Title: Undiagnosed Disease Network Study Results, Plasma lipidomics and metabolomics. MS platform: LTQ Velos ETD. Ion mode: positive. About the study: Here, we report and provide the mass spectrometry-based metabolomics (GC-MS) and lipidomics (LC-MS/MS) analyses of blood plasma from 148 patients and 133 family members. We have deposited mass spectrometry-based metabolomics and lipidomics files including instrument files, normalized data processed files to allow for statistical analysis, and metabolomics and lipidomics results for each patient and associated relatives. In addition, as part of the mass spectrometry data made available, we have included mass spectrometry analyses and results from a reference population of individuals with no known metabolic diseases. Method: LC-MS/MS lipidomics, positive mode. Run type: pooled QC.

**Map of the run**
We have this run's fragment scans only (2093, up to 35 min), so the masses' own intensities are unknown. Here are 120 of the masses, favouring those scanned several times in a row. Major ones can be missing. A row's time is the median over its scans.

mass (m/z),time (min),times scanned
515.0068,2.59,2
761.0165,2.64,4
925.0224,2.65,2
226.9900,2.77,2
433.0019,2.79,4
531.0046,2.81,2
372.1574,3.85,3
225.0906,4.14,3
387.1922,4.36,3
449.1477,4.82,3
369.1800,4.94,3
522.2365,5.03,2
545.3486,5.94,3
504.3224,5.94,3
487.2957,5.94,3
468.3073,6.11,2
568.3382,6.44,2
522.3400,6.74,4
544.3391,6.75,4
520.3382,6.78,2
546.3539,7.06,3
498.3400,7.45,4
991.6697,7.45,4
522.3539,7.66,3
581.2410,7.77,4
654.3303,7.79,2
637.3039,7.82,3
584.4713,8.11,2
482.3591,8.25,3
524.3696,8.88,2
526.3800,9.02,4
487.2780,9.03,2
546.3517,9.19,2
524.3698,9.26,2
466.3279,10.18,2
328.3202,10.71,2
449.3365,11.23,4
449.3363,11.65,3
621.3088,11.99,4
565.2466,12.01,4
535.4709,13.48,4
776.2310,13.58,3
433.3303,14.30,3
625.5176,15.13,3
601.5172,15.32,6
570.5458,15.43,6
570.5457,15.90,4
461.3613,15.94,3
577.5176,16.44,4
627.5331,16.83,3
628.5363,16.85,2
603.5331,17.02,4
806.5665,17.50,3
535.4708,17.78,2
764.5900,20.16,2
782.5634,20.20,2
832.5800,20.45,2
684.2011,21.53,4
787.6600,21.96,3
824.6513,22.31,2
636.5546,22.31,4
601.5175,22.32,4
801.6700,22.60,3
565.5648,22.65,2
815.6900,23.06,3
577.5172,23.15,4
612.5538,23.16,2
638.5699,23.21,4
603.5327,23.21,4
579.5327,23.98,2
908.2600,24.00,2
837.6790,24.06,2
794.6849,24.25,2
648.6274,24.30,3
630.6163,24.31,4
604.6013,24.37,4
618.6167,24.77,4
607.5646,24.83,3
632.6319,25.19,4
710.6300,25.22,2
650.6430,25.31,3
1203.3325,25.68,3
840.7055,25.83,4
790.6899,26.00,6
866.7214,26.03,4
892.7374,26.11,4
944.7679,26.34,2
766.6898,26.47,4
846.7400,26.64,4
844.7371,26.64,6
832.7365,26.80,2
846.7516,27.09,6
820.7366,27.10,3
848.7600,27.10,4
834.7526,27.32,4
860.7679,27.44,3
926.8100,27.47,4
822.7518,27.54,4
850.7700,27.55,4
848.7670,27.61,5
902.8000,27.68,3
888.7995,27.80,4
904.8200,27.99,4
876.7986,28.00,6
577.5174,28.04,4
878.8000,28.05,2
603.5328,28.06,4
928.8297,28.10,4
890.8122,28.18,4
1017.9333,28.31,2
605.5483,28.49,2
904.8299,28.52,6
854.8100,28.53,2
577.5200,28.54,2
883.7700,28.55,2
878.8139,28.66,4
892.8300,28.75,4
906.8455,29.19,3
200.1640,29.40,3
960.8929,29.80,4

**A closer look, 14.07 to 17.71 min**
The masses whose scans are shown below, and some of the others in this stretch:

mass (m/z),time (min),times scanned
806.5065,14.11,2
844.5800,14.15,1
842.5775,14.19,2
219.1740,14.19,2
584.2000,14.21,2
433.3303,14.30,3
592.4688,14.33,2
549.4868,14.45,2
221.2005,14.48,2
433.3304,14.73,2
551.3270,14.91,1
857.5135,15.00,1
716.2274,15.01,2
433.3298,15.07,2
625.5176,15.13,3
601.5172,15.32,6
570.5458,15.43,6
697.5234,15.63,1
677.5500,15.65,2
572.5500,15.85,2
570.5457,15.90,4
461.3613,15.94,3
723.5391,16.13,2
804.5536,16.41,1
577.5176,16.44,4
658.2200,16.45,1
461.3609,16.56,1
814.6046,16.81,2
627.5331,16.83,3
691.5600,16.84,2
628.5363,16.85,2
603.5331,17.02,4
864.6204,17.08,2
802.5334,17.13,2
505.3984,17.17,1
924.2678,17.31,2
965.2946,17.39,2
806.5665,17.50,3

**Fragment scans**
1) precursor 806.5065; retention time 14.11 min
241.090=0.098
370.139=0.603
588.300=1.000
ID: Tentative composition C48H69N3NaO6+. This scan alone may not settle the call.

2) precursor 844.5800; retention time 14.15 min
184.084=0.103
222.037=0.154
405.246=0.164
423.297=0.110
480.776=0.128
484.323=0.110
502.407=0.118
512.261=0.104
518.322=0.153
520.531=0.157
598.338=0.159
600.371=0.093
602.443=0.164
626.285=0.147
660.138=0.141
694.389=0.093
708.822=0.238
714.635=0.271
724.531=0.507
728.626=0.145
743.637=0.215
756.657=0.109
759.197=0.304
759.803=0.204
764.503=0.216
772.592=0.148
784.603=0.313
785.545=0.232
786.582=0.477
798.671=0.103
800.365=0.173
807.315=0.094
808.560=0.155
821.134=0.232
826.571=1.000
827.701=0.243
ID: Precursor loses H2O to 826.571, 2 H2O to 808.560.

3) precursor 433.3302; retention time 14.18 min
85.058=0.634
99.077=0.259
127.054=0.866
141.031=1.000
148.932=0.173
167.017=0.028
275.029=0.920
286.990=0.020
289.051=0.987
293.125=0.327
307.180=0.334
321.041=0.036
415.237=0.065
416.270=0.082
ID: Composition C27H45O4+; not identified further. This scan alone may not settle the call. Some main peaks are unassigned, so the spectrum may be mixed.

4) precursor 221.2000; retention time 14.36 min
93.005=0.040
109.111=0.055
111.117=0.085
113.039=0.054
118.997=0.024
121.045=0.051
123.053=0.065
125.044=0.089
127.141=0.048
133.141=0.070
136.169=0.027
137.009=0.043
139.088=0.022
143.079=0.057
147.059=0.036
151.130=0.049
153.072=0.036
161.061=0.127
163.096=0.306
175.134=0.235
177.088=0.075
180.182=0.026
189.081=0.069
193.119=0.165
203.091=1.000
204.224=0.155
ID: Low-mass fragments fit 111.117 C8H15+.

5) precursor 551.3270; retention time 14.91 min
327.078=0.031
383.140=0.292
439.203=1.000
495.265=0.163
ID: [M+H]+ of C34H47O4P; best candidate, uncertain: bis(2,4-ditert-butylphenyl) phenyl phosphate, CC(C)(C)c1ccc(OP(=O)(Oc2ccccc2)Oc2ccc(C(C)(C)C)cc2C(C)(C)C)c(C(C)(C)C)c1. Class: Organic phosphoric acids and derivatives.
Ranked candidates for C34H47O4P [M+H]+:
bis(2,4-ditert-butylphenyl) phenyl phosphate, CC(C)(C)c1ccc(OP(=O)(Oc2ccccc2)Oc2ccc(C(C)(C)C)cc2C(C)(C)C)c(C(C)(C)C)c1: 0.55
not listed: 0.45
Assigned peaks:
383.140 C22H24O4P+
439.203 C26H32O4P+
495.265 C30H40O4P+

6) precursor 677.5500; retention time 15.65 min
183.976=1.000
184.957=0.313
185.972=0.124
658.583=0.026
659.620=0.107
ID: Likely inorganic or metal-containing ion.

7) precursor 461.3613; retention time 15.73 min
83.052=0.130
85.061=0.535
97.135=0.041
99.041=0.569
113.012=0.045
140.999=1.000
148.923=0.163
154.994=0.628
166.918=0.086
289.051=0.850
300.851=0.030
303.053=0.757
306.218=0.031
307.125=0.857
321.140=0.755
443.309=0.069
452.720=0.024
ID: Composition C29H49O4+; not identified further. This scan alone may not settle the call. Some main peaks are unassigned, so the spectrum may be mixed.

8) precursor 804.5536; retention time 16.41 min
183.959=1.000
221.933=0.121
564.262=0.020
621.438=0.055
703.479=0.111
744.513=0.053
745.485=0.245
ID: Tentative composition C46H79NO8P+. This scan alone may not settle the call. Some main peaks are unassigned, so the spectrum may be mixed.

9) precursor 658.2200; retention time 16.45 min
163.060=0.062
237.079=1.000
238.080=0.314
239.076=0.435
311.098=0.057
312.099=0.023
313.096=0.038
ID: Candidate ion formulas, none certain: C24H41N3O16P+ 0.09. Low-mass fragments fit 163.060 C6H11O5+.

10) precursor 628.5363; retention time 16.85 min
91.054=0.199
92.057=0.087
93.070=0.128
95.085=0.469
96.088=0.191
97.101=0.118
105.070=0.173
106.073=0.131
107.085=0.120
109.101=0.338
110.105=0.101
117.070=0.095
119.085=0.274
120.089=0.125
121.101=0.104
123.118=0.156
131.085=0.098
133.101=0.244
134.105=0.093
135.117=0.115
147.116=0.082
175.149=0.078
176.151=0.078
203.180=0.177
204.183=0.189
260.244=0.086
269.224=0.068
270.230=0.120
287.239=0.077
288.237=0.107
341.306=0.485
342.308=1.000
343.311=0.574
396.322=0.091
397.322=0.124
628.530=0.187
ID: Low-mass fragments fit 135.117 C10H15+, 133.101 C10H13+, 131.085 C10H11+, 121.101 C9H13+, 119.085 C9H11+, 117.070 C9H9+, 109.101 C8H13+, 107.085 C8H11+, 105.070 C8H9+, 97.101 C7H13+, 95.085 C7H11+, 93.070 C7H9+, 91.054 C7H7+.

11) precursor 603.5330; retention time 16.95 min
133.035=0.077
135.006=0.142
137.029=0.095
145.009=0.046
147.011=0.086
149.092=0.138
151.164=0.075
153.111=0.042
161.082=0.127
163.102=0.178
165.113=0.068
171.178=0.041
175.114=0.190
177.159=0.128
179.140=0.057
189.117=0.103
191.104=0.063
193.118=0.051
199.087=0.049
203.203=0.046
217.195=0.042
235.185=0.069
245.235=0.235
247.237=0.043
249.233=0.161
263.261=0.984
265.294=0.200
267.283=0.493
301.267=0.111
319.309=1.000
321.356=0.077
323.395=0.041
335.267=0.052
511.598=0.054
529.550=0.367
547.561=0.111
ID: Composition C39H71O4+; not identified further. This scan alone may not settle the call. Some main peaks are unassigned, so the spectrum may be mixed.

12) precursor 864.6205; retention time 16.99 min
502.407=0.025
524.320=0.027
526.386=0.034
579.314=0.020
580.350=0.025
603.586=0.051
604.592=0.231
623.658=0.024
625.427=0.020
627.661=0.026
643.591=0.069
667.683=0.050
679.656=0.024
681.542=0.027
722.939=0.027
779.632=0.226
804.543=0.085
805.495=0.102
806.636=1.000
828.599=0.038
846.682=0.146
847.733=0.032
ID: Tentative composition C46H90NO11S+. This scan alone may not settle the call.
Assigned peaks:
603.586 C44H75+
806.636 C44H88NO11+

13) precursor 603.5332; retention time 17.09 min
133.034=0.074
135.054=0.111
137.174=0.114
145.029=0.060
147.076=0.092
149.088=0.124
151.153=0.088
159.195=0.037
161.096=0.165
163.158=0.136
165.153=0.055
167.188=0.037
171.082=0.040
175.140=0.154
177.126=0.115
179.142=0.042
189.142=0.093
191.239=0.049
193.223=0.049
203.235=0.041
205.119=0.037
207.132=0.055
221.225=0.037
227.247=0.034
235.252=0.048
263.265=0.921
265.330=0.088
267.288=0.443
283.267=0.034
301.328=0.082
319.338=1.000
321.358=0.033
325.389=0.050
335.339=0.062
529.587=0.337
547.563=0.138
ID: Tentative composition C39H71O4+.

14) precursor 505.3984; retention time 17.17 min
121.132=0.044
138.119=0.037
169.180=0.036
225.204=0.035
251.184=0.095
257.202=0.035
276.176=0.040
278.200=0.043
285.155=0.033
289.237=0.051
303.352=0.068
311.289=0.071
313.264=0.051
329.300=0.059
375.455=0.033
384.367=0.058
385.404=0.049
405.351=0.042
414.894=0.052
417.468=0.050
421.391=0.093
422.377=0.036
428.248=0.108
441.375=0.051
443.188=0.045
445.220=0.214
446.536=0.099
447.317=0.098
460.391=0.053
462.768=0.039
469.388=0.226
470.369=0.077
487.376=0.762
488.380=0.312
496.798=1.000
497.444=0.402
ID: Tentative composition C30H53N2O4+. This scan alone may not settle the call. Some main peaks are unassigned, so the spectrum may be mixed.

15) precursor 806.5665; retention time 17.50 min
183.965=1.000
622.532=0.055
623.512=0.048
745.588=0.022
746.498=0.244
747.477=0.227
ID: Likely formula C46H80NO8P ([M+H]+, ion C46H81NO8P+).
Assigned peaks:
183.965 C2H3NO7P+
622.532 C38H73NO3P+

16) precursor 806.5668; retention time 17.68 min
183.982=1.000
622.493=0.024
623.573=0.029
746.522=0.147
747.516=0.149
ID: Tentative composition C46H81NO8P+. This scan alone may not settle the call. Some main peaks are unassigned, so the spectrum may be mixed.

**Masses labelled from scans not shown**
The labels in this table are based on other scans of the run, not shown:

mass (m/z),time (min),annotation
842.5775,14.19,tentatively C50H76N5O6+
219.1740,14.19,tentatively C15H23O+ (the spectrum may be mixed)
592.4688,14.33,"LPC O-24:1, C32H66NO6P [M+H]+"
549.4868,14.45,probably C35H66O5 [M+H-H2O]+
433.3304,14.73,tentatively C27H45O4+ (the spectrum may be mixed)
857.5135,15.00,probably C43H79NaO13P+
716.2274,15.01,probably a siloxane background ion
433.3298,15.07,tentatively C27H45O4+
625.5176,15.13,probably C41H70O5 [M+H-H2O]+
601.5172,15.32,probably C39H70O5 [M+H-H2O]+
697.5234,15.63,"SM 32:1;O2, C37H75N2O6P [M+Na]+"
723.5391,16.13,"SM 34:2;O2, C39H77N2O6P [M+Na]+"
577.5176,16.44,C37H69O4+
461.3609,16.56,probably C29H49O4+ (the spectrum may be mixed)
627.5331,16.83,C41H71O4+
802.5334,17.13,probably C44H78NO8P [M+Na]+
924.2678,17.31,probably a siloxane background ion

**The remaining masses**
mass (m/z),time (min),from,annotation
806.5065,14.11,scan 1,tentatively C48H69N3NaO6+
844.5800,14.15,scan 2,unassigned
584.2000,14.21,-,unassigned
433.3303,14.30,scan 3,probably C27H45O4+ (the spectrum may be mixed)
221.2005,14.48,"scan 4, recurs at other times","unassigned (perhaps background, or a peak's tail)"
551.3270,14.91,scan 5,"tentatively bis(2,4-ditert-butylphenyl) phenyl phosphate, C34H47O4P [M+H]+, usually a lab contaminant"
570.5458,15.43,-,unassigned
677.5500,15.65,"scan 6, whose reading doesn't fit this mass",unassigned
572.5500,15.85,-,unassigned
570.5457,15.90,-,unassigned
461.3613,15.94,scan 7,probably C29H49O4+ (the spectrum may be mixed)
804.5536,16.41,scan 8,tentatively C46H79NO8P+ (the spectrum may be mixed)
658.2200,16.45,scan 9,unassigned
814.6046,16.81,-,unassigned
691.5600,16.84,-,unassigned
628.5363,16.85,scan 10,unassigned
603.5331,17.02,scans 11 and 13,probably C39H71O4+ (the spectrum may be mixed)
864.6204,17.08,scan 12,tentatively C46H90NO11S+
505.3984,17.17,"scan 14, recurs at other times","tentatively C30H53N2O4+ (the spectrum may be mixed) (perhaps background, or a peak's tail)"
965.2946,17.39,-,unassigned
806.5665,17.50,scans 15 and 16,probably C46H80NO8P [M+H]+